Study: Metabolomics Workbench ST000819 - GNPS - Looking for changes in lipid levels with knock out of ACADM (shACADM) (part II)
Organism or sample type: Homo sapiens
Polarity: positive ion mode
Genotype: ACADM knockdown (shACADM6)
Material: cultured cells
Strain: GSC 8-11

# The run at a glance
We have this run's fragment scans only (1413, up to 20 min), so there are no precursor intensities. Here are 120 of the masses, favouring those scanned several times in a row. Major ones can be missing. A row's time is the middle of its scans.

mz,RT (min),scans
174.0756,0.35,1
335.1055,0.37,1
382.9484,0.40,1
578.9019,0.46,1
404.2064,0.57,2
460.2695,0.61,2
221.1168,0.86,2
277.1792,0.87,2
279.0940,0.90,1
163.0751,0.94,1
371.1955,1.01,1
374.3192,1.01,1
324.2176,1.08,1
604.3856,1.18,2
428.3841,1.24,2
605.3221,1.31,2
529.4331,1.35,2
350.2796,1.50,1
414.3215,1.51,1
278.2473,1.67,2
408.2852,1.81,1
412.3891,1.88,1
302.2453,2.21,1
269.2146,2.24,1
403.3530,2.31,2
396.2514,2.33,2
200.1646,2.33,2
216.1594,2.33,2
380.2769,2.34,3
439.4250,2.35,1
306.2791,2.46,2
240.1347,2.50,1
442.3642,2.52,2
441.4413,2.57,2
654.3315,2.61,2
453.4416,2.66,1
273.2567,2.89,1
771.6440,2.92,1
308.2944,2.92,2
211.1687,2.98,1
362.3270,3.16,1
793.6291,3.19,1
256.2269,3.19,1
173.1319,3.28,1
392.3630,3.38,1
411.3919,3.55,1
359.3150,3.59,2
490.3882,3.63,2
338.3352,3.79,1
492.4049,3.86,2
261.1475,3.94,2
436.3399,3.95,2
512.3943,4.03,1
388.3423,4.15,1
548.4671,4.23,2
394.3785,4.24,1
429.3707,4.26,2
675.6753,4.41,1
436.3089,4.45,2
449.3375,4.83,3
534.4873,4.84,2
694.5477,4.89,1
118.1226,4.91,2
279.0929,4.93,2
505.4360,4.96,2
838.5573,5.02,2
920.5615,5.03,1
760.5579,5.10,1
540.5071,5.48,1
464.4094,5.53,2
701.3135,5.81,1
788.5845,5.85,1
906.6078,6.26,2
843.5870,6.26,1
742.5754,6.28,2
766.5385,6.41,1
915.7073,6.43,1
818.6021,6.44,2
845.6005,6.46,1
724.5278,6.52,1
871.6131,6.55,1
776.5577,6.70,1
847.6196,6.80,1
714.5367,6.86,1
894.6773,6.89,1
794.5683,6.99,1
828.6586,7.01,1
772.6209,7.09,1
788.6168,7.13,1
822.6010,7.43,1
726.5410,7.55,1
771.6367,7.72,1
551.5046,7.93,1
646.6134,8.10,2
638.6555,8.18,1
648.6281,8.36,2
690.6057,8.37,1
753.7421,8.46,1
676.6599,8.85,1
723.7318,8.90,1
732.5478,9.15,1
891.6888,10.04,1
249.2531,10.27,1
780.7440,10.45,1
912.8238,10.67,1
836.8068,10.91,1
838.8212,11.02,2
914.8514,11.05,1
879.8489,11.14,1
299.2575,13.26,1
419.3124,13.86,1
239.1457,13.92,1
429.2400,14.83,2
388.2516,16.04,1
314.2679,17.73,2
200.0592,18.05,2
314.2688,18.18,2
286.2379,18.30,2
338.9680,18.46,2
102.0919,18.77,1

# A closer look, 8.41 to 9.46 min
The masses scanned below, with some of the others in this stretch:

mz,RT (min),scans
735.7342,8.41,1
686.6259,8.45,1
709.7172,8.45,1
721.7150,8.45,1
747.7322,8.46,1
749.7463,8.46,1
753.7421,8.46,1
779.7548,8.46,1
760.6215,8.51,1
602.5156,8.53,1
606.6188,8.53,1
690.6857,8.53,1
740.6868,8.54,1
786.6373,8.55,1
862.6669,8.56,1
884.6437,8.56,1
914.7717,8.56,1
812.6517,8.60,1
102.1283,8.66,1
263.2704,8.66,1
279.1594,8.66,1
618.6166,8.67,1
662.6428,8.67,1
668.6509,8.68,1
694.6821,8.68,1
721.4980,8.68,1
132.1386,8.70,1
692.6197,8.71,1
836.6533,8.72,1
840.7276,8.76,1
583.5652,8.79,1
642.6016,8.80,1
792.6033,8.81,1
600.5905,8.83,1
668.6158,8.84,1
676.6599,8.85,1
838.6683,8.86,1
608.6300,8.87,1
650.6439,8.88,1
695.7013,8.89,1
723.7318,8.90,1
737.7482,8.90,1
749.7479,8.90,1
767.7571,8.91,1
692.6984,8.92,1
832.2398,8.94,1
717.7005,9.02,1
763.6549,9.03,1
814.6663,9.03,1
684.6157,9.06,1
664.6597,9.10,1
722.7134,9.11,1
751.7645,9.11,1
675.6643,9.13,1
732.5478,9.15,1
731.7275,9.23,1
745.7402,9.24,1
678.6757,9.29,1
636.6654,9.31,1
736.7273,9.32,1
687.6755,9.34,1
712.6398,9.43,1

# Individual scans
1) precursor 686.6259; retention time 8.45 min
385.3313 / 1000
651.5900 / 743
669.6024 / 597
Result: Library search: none. Formula candidates: C41H84NO6+ 0.45. Precursor loses NH3 to 669.6024, H2O + NH3 to 651.5900.

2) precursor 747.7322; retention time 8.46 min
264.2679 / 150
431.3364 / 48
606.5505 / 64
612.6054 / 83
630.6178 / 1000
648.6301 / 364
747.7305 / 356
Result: Tentatively the lipid Cer 48:3;O2 (C48H91NO3, [M+NH4]+).
Annotated peaks: 747.7305 = C48H95N2O3+ (precursor); 648.6301 = C42H82NO3+; 630.6178 = C42H80NO2+; 264.2679 = C18H34N+

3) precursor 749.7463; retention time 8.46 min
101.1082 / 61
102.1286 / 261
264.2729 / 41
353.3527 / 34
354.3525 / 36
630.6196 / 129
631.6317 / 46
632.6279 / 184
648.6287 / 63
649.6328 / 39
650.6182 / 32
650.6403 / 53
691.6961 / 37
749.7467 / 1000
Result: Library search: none. No confident formula. Small ions: 102.1286 C6H16N+, 101.1082 C5H13N2+.

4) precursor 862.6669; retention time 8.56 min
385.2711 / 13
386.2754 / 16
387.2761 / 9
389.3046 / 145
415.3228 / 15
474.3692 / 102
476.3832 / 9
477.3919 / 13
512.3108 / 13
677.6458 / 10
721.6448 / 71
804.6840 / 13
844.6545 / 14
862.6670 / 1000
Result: Tentatively the lipid PE O-46:6 (C51H92NO7P, [M+H]+).
Annotated peaks: 862.6670 = C51H93NO7P+ (precursor); 844.6545 = C51H91NO6P+; 677.6458 = C44H85O4+; 512.3108 = C27H47NO6P+; 477.3919 = C30H53O4+; 474.3692 = C26H53NO4P+; 389.3046 = C25H41O3+; 385.2711 = C18H42O6P+

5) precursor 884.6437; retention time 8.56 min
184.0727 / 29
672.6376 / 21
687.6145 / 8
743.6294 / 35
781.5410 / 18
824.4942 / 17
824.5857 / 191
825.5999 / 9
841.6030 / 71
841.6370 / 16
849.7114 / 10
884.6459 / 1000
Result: Comes out with scan 4, and the two masses fit one molecule, C51H92NO7P, as [M+H]+ there and [M+Na]+ here. The ion is then C51H92NNaO7P+.

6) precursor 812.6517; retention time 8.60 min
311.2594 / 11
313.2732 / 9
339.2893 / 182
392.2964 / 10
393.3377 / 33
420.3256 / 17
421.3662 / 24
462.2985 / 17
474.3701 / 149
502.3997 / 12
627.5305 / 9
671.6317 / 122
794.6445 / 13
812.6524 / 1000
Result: Tentatively the lipid PE O-42:3 (C47H90NO7P, [M+H]+).
Annotated peaks: 812.6524 = C47H91NO7P+ (precursor); 794.6445 = C47H89NO6P+; 671.6317 = C45H83O3+; 502.3997 = C28H57NO4P+; 474.3701 = C26H53NO4P+; 462.2985 = C23H45NO6P+; 421.3662 = C27H49O3+; 393.3377 = C25H45O3+; 392.2964 = C27H38NO+; 339.2893 = C21H39O3+; 313.2732 = C19H37O3+; 311.2594 = C19H35O3+

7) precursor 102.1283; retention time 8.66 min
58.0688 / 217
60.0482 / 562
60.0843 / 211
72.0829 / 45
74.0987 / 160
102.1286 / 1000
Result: Best ion formula, uncertain: C6H16N+.

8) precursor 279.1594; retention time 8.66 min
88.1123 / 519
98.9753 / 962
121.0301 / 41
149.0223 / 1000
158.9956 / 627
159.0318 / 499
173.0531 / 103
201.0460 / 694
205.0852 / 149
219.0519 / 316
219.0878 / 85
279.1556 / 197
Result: Probably not a sample metabolite as such: calcium adduct ion, CaC10H27N2O4+.

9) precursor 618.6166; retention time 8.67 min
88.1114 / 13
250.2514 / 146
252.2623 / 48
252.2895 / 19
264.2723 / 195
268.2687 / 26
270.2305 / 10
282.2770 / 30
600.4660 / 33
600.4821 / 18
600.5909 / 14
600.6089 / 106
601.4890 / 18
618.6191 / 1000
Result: The ion is C41H80NO2+. This scan alone may not settle the call.

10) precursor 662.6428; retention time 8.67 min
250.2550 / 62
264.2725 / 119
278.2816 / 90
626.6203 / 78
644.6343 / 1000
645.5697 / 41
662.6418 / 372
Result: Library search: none. Formula candidates: C43H84NO3+ 0.95. Top candidate: [M+H]+ of C43H83NO3. Under C43H84NO3+: fragments: 644.6343 C43H82NO2+, 626.6203 C43H80NO+. Precursor loses H2O to 644.6343.

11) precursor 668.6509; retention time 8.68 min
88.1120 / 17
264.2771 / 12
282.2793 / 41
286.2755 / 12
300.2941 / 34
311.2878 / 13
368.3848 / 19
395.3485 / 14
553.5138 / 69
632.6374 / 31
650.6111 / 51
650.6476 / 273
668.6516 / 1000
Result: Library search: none. Formula candidates: C42H86NO4+ 0.46. Small ions: 88.1120 C5H14N+.

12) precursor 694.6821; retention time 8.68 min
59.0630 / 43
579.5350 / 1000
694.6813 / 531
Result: Likely inorganic or metal-containing ion.

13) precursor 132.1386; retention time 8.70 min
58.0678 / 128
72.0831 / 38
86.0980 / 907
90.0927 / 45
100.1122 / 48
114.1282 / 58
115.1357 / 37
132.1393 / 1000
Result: Best ion formula, uncertain: C7H18NO+. The call may need more than this one scan. Some main peaks are unassigned, so the spectrum may be mixed.

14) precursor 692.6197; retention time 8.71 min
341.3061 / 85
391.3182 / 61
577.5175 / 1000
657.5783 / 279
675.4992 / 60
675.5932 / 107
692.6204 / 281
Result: Ion C43H82NO5+, likely [M+NH4]+ of C43H78O5; structure open. Likely class: Glycerolipids.
Annotated peaks: 692.6204 = C43H82NO5+ (precursor); 675.5932 = C43H79O5+; 657.5783 = C43H77O4+; 577.5175 = C37H69O4+; 341.3061 = C21H41O3+

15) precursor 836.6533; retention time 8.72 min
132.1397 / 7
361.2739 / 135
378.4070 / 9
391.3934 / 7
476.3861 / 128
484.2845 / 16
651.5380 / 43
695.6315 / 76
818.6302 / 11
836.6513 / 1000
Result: Tentatively the lipid PE O-44:5 (C49H90NO7P, [M+H]+).
Annotated peaks: 836.6513 = C49H91NO7P+ (precursor); 695.6315 = C47H83O3+; 651.5380 = C39H74NO4P+•; 484.2845 = C25H43NO6P+; 476.3861 = C26H55NO4P+; 391.3934 = C27H51O+; 361.2739 = C23H37O3+

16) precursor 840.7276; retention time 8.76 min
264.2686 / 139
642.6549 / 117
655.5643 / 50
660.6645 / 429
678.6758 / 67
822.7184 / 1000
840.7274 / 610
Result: Ion C50H98NO8+, likely [M+H]+ of C50H97NO8; structure open. Likely class: Sphingolipids.
Annotated peaks: 840.7274 = C50H98NO8+ (precursor); 822.7184 = C50H96NO7+; 678.6758 = C44H88NO3+; 660.6645 = C44H86NO2+; 642.6549 = C44H84NO+; 264.2686 = C18H34N+

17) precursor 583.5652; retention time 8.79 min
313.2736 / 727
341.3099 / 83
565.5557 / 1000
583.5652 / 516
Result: The ion is C37H75O4+. Likely class: Glycerolipids.
Annotated peaks: 583.5652 = C37H75O4+ (precursor); 565.5557 = C37H73O3+; 313.2736 = C19H37O3+

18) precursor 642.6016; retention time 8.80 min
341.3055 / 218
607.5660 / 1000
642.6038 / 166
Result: The fragments point to diacylglycerol: DG 18:0_18:0, C39H76O5, [M+NH4]+.
Annotated peaks: 642.6038 = C39H80NO5+ (precursor); 607.5660 = C39H75O4+; 341.3055 = C21H41O3+

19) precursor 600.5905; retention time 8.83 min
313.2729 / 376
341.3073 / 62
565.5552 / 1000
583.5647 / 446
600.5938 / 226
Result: Ion C37H78NO4+, likely [M+NH4]+ of C37H74O4; structure open.
Annotated peaks: 600.5938 = C37H78NO4+ (precursor); 583.5647 = C37H75O4+; 565.5552 = C37H73O3+; 313.2729 = C19H37O3+

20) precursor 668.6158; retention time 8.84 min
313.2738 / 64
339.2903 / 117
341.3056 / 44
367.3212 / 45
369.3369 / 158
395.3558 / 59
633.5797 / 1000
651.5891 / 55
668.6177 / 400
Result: Ion C41H82NO5+, likely [M+NH4]+ of C41H78O5; structure open.
Annotated peaks: 668.6177 = C41H82NO5+ (precursor); 651.5891 = C41H79O5+; 633.5797 = C41H77O4+; 369.3369 = C23H45O3+; 367.3212 = C23H43O3+; 341.3056 = C21H41O3+; 339.2903 = C21H39O3+; 313.2738 = C19H37O3+

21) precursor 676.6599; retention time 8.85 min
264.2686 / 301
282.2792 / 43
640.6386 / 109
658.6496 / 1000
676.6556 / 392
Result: Level 3: Cer 18:1;O2/26:1 | C44H85NO3 | [M+H]+.
Annotated peaks: 676.6556 = C44H86NO3+ (precursor); 658.6496 = C44H84NO2+; 640.6386 = C44H82NO+; 282.2792 = C18H36NO+; 264.2686 = C18H34N+

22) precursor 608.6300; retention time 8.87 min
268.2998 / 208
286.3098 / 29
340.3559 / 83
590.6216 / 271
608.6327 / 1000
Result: Ion C40H82NO2+, likely [M+H]+ of C40H81NO2; structure open. Likely class: Fatty Acyls.
Annotated peaks: 608.6327 = C40H82NO2+ (precursor); 590.6216 = C40H80NO+; 340.3559 = C22H46NO+; 286.3098 = C18H40NO+; 268.2998 = C18H38N+

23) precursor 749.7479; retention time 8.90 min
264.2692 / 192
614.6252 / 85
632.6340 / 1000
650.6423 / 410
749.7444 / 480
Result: [M+NH4]+ of Cer 48:2;O2, C48H93NO3.
Annotated peaks: 749.7444 = C48H97N2O3+ (precursor); 650.6423 = C42H84NO3+; 632.6340 = C42H82NO2+; 264.2692 = C18H34N+

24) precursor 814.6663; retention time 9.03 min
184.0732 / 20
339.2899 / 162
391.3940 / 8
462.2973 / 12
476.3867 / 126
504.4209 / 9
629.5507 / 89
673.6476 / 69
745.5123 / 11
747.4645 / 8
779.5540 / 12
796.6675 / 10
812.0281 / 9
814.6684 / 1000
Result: The ion is C47H93NO7P+. Likely class: Glycerophospholipids.
Annotated peaks: 814.6684 = C47H93NO7P+ (precursor); 673.6476 = C45H85O3+; 476.3867 = C26H55NO4P+; 462.2973 = C23H45NO6P+; 391.3940 = C27H51O+; 339.2899 = C21H39O3+; 184.0732 = C5H15NO4P+

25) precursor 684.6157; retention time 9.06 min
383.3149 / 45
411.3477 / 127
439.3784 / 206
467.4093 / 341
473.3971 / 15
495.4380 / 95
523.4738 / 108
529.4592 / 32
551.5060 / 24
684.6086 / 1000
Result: [M+NH4]+ of TG 38:0, C41H78O6 (rule-based lipid annotation).
Annotated peaks: 684.6086 = C41H82NO6+ (precursor); 523.4738 = C33H63O4+; 495.4380 = C31H59O4+; 467.4093 = C29H55O4+; 439.3784 = C27H51O4+; 411.3477 = C25H47O4+; 383.3149 = C23H43O4+

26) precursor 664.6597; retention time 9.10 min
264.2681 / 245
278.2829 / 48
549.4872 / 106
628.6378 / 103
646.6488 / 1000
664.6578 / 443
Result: The ion is C43H86NO3+. Likely class: Sphingolipids.
Annotated peaks: 664.6578 = C43H86NO3+ (precursor); 646.6488 = C43H84NO2+; 628.6378 = C43H82NO+; 278.2829 = C19H36N+; 264.2681 = C18H34N+

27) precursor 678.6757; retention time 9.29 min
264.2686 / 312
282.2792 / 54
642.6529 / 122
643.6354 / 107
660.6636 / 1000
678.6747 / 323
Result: The fragments point to ceramide: Cer 18:1;O2/26:0, C44H87NO3, [M+H]+. Double-bond positions are not determined.
Annotated peaks: 678.6747 = C44H88NO3+ (precursor); 660.6636 = C44H86NO2+; 643.6354 = C44H83O2+; 642.6529 = C44H84NO+; 282.2792 = C18H36NO+; 264.2686 = C18H34N+

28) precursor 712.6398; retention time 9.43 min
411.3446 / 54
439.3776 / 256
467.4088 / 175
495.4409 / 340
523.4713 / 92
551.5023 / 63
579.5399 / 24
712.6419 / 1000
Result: Best ion formula, uncertain: C43H86NO6+.
Annotated peaks: 712.6419 = C43H86NO6+ (precursor); 551.5023 = C35H67O4+; 523.4713 = C33H63O4+; 495.4409 = C31H59O4+; 467.4088 = C29H55O4+; 439.3776 = C27H51O4+; 411.3446 = C25H47O4+

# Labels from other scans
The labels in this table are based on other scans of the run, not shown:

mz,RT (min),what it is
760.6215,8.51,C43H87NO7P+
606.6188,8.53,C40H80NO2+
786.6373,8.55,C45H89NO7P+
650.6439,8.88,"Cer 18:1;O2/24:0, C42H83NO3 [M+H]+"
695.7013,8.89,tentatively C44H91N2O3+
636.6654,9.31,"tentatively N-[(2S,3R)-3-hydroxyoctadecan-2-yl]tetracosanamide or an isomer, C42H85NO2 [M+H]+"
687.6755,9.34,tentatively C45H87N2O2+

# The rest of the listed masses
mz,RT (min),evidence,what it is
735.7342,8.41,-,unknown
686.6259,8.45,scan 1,unknown
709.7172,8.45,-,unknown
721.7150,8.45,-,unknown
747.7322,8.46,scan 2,"tentatively Cer 48:3;O2, C48H91NO3 [M+NH4]+"
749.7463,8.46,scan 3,unknown
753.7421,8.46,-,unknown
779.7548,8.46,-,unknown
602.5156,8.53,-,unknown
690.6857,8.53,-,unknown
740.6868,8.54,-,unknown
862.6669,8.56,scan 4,"tentatively PE O-46:6, C51H92NO7P [M+H]+"
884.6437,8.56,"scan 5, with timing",probably [M+Na]+ of the molecule that gives 862.6669 (tentatively PE O-46:6)
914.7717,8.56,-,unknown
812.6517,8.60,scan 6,"tentatively PE O-42:3, C47H90NO7P [M+H]+"
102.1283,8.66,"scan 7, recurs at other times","tentatively C6H16N+ (perhaps background, or a peak's tail)"
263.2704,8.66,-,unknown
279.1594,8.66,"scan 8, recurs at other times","probably a calcium adduct ion (perhaps background, or a peak's tail)"
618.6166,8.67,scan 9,probably C41H80NO2+
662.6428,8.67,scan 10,unknown
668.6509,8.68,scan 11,unknown
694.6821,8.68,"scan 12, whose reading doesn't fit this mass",unknown
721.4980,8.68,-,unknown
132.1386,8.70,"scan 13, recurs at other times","tentatively C7H18NO+ (the spectrum may be mixed) (perhaps background, or a peak's tail)"
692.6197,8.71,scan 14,probably C43H78O5 [M+NH4]+
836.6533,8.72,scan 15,"tentatively PE O-44:5, C49H90NO7P [M+H]+"
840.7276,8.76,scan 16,probably C50H97NO8 [M+H]+
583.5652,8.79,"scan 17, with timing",probably [M+H]+ of the molecule that gives 600.5905 (C37H74O4)
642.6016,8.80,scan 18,"DG 18:0_18:0, C39H76O5 [M+NH4]+"
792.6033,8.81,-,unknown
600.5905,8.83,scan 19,probably C37H74O4 [M+NH4]+
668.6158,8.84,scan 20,probably C41H78O5 [M+NH4]+
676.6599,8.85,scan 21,"Cer 18:1;O2/26:1, C44H85NO3 [M+H]+"
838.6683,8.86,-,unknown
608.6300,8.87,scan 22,probably C40H81NO2 [M+H]+
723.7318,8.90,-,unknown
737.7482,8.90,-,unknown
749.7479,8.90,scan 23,"Cer 48:2;O2, C48H93NO3 [M+NH4]+"
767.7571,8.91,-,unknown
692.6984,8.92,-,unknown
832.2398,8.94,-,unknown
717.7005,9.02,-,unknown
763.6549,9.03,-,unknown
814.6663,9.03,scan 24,C47H93NO7P+
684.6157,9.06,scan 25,"TG 38:0, C41H78O6 [M+NH4]+"
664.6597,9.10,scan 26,C43H86NO3+
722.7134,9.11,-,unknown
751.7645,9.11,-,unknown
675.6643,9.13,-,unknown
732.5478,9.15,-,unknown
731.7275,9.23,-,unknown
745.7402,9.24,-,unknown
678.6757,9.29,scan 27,"Cer 18:1;O2/26:0, C44H87NO3 [M+H]+"
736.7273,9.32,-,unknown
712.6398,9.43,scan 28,tentatively C43H86NO6+

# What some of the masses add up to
- At 8.56 min, 2 masses probably come from one molecule, tentatively PE O-46:6 (C51H92NO7P): 862.6669 [M+H]+ and 884.6437 [M+Na]+.
- At 8.83 min, 2 masses probably come from one molecule, C37H74O4: 600.5905 [M+NH4]+ and 583.5652 [M+H]+.